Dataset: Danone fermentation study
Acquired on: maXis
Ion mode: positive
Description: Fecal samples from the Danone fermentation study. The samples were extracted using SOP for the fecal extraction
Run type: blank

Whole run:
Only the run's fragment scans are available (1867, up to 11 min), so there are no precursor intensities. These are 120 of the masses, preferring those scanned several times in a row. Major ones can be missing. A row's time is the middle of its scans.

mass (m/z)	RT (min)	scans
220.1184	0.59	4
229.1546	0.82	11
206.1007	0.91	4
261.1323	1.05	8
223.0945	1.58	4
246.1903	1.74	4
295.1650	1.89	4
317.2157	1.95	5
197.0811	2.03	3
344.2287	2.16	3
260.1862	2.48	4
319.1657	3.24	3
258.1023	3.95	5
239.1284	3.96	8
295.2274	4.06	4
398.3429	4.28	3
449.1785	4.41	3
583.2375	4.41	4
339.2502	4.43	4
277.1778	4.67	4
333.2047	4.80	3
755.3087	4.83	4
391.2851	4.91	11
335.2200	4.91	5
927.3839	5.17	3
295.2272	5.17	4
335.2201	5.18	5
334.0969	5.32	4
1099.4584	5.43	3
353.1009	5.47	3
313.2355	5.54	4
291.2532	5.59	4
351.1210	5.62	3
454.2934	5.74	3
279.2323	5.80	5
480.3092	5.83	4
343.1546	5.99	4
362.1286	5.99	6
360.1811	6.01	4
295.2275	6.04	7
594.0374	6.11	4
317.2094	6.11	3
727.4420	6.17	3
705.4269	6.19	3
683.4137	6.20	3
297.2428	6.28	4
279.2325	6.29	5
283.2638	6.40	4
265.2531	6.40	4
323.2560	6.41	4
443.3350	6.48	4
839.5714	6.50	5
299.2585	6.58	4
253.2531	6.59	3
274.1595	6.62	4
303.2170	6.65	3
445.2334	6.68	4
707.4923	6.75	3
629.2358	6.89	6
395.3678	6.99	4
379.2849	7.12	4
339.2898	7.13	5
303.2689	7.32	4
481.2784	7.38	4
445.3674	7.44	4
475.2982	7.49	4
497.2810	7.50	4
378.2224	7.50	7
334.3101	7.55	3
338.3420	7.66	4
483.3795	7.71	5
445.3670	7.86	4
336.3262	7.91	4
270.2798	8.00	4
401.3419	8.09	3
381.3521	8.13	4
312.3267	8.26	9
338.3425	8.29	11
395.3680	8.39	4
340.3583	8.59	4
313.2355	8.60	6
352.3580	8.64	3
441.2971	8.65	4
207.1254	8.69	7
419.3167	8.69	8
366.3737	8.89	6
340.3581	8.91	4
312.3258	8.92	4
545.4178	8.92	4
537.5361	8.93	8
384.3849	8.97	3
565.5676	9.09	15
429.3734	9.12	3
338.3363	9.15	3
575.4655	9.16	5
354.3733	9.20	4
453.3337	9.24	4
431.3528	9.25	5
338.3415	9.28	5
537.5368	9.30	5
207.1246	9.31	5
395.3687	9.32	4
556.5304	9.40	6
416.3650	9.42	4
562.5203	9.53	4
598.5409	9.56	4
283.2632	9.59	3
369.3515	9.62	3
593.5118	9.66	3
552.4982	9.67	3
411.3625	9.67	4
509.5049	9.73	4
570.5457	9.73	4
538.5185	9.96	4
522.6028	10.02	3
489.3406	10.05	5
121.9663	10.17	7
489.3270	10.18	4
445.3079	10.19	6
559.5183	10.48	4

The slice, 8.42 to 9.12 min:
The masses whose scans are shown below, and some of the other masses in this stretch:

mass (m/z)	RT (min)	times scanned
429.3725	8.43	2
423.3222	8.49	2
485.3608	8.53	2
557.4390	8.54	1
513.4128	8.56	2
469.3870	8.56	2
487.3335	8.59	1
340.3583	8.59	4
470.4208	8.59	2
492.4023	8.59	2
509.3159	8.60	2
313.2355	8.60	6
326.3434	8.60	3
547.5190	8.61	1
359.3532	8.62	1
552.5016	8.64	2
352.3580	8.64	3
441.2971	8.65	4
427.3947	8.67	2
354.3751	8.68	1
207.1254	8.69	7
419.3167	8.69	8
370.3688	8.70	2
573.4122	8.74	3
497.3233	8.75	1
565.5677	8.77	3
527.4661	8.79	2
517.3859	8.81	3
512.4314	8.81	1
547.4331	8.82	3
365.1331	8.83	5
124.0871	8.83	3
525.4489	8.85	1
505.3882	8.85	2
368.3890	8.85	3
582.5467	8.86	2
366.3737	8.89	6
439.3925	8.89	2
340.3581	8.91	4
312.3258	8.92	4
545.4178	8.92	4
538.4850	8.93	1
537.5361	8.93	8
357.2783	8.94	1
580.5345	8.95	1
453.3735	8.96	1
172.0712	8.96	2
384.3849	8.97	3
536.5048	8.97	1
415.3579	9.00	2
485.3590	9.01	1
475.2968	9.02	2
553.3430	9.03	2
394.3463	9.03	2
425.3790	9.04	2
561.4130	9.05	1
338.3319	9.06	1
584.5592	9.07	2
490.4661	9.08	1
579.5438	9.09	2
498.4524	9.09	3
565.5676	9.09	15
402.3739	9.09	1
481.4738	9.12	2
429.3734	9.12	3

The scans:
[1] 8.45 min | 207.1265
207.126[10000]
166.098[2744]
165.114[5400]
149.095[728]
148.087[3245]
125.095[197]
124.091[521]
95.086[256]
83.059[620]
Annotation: Best ion formula, uncertain: C10H15N4O+. Estimated probability 0.83.
Annotated peaks:
95.086 = C7H11+
148.087 = C8H10N3+
149.095 = C8H11N3+•
165.114 = C8H13N4+
166.098 = C8H12N3O+
207.126 = C10H15N4O+ precursor

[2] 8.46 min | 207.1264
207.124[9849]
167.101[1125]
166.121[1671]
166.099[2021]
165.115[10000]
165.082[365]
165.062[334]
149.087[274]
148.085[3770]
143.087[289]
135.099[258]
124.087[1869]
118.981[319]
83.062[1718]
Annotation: Mass differences fit C2H2O to 165.115. Formula: undetermined. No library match.

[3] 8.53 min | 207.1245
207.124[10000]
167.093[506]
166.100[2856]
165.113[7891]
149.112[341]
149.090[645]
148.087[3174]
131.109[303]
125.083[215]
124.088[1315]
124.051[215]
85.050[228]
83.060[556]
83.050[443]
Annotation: Best ion formula, uncertain: C10H15N4O+. This scan alone may not settle the call.

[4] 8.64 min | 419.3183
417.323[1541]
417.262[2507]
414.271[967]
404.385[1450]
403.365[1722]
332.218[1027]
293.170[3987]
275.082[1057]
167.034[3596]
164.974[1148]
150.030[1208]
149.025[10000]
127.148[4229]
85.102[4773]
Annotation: Best ion formula, uncertain: C26H43O4+. Estimated probability 0.68. Class: Benzene and substituted derivatives.
Annotated peaks:
85.102 = C6H13+
127.148 = C9H19+
149.025 = C8H5O3+
167.034 = C8H7O4+

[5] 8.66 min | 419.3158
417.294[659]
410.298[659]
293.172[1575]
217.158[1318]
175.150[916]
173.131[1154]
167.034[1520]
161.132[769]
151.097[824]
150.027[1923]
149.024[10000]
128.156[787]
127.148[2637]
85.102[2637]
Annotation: Likely formula C26H42O4 ([M+H]+, ion C26H43O4+). Estimated probability 0.78. Class: Benzene and substituted derivatives.
Annotated peaks:
85.102 = C6H13+
149.024 = C8H5O3+
151.097 = C6H15O4+
175.150 = C13H19+

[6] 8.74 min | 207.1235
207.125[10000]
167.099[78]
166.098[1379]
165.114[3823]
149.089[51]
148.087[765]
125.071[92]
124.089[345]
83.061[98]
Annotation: The ion is C10H15N4O+. Estimated probability 0.92.
Annotated peaks:
148.087 = C8H10N3+
165.114 = C8H13N4+
166.098 = C8H12N3O+
207.125 = C10H15N4O+ precursor

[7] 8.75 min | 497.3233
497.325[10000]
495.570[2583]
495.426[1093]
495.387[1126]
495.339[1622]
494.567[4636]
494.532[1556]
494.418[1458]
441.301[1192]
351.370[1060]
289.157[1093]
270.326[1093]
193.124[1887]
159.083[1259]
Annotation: Formula: undetermined. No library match.

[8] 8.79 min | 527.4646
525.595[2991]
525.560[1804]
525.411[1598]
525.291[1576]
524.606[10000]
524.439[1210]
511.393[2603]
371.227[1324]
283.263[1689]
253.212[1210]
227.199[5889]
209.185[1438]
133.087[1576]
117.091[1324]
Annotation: Best ion formula, uncertain: C32H63O5+. This scan alone may not settle the call. Much of the strong signal is not assigned to this ion.

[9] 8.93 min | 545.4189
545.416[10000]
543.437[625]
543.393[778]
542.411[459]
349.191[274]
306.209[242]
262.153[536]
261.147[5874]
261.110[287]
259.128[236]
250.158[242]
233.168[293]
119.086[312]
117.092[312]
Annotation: Fragments with one fitting formula: 119.086 C9H11+, 117.092 C6H13O2+. Formula: undetermined. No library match.

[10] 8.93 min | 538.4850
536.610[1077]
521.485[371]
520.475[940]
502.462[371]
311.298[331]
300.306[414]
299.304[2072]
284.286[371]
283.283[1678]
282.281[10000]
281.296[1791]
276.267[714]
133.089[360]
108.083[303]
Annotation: Best ion formula, uncertain: C33H64NO4+. Estimated probability 0.83.
Annotated peaks:
282.281 = C18H36NO+
520.475 = C33H62NO3+

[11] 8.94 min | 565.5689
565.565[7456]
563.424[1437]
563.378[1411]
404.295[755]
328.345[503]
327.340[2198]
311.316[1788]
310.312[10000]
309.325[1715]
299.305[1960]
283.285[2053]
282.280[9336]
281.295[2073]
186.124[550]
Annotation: Formula candidates: C36H73N2O2+, score 0.22. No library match.

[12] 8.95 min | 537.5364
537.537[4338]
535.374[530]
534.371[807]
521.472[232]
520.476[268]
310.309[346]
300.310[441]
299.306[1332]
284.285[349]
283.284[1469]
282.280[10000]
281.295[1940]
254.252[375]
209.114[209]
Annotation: Formula candidates: C34H69N2O2+, score 0.38. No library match.

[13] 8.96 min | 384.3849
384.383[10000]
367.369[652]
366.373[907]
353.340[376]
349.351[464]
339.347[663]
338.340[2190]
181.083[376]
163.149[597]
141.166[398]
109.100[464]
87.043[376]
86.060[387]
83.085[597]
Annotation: Best ion formula, uncertain: C24H50NO2+.

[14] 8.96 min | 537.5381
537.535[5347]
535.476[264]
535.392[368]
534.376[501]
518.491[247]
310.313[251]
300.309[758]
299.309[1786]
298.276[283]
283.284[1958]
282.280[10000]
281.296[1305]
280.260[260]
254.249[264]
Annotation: Formula candidates: C34H69N2O2+, score 0.16. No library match.

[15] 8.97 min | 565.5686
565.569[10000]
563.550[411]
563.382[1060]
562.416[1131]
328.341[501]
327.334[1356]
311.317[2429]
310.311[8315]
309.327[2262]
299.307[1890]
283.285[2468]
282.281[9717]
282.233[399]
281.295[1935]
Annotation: [M+H]+ of C36H72N2O2; probably N-[2-(hexadecanoylamino)ethyl]octadecanamide, CCCCCCCCCCCCCCCCCC(=O)NCCNC(=O)CCCCCCCCCCCCCCC or a near isomer. Estimated probability 0.72.
Annotated peaks:
281.295 = C18H37N2+
282.281 = C18H36NO+
299.307 = C18H39N2O+
309.327 = C20H41N2+
310.311 = C20H40NO+
565.569 = C36H73N2O2+ precursor

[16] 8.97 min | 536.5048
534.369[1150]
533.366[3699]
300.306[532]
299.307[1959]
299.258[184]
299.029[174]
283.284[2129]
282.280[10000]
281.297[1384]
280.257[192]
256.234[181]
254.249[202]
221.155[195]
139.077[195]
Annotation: Best ion formula, uncertain: C34H66NO3+. Much of the strong signal is not assigned to this ion.

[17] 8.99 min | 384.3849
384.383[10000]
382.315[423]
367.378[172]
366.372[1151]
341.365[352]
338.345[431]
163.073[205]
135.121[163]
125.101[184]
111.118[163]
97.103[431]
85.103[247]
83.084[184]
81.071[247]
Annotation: Best ion formula, uncertain: C24H50NO2+.

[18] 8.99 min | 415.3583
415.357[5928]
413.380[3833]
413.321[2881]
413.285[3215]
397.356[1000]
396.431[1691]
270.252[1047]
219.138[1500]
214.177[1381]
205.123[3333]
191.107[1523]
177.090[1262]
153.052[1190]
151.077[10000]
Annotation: Best ion formula, uncertain: C28H47O2+. Much of the strong signal is not assigned to this ion.

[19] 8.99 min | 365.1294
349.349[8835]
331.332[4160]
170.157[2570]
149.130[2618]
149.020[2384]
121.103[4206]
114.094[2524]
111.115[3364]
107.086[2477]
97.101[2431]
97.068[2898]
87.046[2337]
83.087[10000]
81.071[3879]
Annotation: Fragments with one fitting formula: 107.086 C8H11+, 83.087 C6H11+, 81.071 C6H9+. Formula: undetermined. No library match.

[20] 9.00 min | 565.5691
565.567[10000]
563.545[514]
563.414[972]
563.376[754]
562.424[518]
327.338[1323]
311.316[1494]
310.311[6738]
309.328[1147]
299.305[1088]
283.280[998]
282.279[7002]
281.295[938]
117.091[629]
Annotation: Best ion formula, uncertain: C36H73N2O2+. This spectrum alone may not be enough to confirm it. Estimated probability 0.58.
Annotated peaks:
117.091 = C6H13O2+
281.295 = C18H37N2+
282.279 = C18H36NO+
309.328 = C20H41N2+
310.311 = C20H40NO+
327.338 = C20H43N2O+
565.567 = C36H73N2O2+ precursor
Candidates for C36H72N2O2 [M+H]+, with the chance of each:
N-[2-(hexadecanoylamino)ethyl]octadecanamide, CCCCCCCCCCCCCCCCCC(=O)NCCNC(=O)CCCCCCCCCCCCCCC 0.08
CCCCCCCCCCCCCCCC(=O)NCCN(CC)C(=O)CCCCCCCCCCCCCCC (in silico) 0.04
other 0.88

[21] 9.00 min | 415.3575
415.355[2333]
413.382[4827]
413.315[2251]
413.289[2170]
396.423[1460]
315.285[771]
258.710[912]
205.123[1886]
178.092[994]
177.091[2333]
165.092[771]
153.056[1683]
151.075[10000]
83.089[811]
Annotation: Fragments with one fitting formula: 153.056 C8H9O3+. Formula: undetermined. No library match.

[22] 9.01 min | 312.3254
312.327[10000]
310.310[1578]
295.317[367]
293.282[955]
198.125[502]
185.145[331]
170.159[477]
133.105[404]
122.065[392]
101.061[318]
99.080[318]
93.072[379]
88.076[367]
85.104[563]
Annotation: Best ion formula, uncertain: C20H42NO+. This scan alone may not settle the call.

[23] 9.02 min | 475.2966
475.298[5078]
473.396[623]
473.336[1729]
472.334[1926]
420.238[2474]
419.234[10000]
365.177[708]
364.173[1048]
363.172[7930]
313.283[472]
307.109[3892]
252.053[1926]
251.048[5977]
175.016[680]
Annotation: Likely formula C28H43O4P ([M+H]+, ion C28H44O4P+). Estimated probability 0.85. Class: Organic phosphoric acids and derivatives.
Annotated peaks:
175.016 = C6H8O4P+
251.048 = C12H12O4P+
363.172 = C20H28O4P+
419.234 = C24H36O4P+
475.298 = C28H44O4P+ precursor

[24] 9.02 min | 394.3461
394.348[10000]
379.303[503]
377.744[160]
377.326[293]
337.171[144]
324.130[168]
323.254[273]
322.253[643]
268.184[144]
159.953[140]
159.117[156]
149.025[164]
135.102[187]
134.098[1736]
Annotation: [M+H]+ of C28H43N, probably DODPA, CC(C)(C)CC(C)(C)c1ccc(Nc2ccc(C(C)(C)CC(C)(C)C)cc2)cc1. Estimated probability 0.82.
Annotated peaks:
134.098 = C9H12N+
159.117 = C12H15+
322.253 = C23H32N+ from *C(C)(C)c1ccc(Nc2ccc(C(C)(C)CC(C)(C)C)cc2)cc1
394.348 = C28H44N+ precursor
Candidates for C28H43N [M+H]+, with the chance of each:
DODPA, CC(C)(C)CC(C)(C)c1ccc(Nc2ccc(C(C)(C)CC(C)(C)C)cc2)cc1 0.82
other 0.18

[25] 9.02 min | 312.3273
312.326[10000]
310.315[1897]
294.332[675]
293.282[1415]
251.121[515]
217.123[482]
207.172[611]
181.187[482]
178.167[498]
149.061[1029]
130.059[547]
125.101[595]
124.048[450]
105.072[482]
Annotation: Best ion formula, uncertain: C20H42NO+. This scan alone may not settle the call.

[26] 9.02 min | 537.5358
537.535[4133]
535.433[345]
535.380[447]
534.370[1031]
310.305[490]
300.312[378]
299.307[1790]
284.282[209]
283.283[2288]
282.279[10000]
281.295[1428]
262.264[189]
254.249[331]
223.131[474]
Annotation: Best ion formula, uncertain: C34H69N2O2+. This spectrum alone may not be enough to confirm it. Estimated probability 0.78.
Annotated peaks:
282.279 = C18H36NO+
299.307 = C18H39N2O+
537.535 = C34H69N2O2+ precursor
Candidates for C34H68N2O2 [M+H]+, with the chance of each:
N-[2-(hexadecanoylamino)ethyl]hexadecanamide, CCCCCCCCCCCCCCCC(=O)NCCNC(=O)CCCCCCCCCCCCCCC 0.48
other 0.52

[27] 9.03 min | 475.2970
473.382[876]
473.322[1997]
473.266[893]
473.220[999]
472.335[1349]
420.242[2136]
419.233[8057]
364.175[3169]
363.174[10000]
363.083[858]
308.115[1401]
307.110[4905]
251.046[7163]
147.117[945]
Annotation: Formula candidates: C30H39N2O3+, score 0.09. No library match.

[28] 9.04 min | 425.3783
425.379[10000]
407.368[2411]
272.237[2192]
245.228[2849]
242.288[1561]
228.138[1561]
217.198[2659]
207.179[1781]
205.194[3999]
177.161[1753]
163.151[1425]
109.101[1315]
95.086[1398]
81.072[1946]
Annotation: Best ion formula, uncertain: C30H49O+.

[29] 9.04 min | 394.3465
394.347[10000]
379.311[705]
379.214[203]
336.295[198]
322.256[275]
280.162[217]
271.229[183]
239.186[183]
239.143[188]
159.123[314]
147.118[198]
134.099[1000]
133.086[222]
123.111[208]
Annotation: Best ion formula, uncertain: C28H44N+.

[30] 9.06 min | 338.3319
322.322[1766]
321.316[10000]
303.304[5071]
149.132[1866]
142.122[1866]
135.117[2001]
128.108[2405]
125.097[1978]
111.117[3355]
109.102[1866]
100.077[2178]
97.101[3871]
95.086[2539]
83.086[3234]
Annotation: Fragments with one fitting formula: 135.117 C10H15+, 128.108 C7H14NO+, 125.097 C8H13O+, 111.117 C8H15+, 109.102 C8H13+, 100.077 C5H10NO+, 97.101 C7H13+, 95.086 C7H11+, 83.086 C6H11+. Formula: undetermined. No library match.

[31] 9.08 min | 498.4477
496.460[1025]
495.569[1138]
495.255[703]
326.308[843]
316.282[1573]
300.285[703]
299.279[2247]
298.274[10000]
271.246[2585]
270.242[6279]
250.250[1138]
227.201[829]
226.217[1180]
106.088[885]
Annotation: Fragments with one fitting formula: 106.088 C4H12NO2+. Formula: undetermined. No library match.

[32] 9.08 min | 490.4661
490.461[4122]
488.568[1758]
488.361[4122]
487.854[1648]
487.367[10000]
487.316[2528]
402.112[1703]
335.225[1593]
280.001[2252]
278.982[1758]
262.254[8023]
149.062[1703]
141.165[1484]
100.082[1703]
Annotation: Fragments with one fitting formula: 141.165 C10H21+. Formula: undetermined. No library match.

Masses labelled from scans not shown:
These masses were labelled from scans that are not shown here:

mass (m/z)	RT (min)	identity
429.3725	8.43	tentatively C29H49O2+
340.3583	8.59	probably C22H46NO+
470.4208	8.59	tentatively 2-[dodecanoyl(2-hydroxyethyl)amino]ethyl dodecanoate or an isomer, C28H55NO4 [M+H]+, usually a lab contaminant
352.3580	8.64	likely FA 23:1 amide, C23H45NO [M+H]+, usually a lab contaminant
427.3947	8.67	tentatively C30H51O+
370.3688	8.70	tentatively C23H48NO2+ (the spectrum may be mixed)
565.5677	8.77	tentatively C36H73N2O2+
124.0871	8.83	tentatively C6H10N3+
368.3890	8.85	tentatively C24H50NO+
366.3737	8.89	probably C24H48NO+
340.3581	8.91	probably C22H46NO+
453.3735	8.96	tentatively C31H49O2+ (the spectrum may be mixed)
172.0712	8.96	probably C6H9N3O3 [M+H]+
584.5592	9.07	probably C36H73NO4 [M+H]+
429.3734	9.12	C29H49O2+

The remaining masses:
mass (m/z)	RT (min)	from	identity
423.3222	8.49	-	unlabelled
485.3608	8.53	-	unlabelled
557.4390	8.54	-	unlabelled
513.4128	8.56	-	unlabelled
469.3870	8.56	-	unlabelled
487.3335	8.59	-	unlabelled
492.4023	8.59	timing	probably [M+Na]+ of the molecule that gives 470.4208 (C28H55NO4), usually a lab contaminant
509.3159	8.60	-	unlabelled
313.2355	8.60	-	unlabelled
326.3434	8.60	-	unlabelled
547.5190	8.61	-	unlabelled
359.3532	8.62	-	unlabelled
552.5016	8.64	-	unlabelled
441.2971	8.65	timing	probably [M+Na]+ of the molecule that gives 419.3167 (C26H42O4)
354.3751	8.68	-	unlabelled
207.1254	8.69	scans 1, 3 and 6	tentatively C10H15N4O+
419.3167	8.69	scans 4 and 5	probably C26H42O4 [M+H]+
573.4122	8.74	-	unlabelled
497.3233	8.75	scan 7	unlabelled
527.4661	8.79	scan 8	tentatively C32H63O5+ (the spectrum may be mixed)
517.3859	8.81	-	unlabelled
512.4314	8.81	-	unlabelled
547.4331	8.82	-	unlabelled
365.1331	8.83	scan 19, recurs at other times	unlabelled (perhaps background, or a peak's tail)
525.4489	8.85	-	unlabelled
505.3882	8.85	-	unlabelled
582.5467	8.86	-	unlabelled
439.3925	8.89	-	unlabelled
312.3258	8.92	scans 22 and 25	tentatively C20H42NO+
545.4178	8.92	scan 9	unlabelled
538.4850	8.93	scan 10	tentatively C33H64NO4+
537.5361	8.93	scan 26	tentatively C34H69N2O2+
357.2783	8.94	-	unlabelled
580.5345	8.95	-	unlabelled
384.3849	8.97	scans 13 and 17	tentatively C24H50NO2+
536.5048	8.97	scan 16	tentatively C34H66NO3+ (the spectrum may be mixed)
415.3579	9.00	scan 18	tentatively C28H47O2+ (the spectrum may be mixed)
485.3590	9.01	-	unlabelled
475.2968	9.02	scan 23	probably C28H43O4P [M+H]+
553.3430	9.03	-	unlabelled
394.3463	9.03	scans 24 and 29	likely DODPA, C28H43N [M+H]+, usually a lab contaminant
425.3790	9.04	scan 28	tentatively C30H49O+
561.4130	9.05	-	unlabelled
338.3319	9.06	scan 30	unlabelled
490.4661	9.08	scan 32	unlabelled
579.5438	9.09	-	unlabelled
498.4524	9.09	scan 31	unlabelled
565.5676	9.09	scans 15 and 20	likely N-[2-(hexadecanoylamino)ethyl]octadecanamide or an isomer, C36H72N2O2 [M+H]+, usually a lab contaminant
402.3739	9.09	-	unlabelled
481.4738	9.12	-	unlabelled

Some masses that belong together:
- At 8.59 min, 2 masses probably come from one molecule, tentatively 2-[dodecanoyl(2-hydroxyethyl)amino]ethyl dodecanoate or an isomer (C28H55NO4), usually a lab contaminant: 470.4208 [M+H]+ and 492.4023 [M+Na]+.
- At 8.69 min, 2 masses probably come from one molecule, C26H42O4: 419.3167 [M+H]+ and 441.2971 [M+Na]+.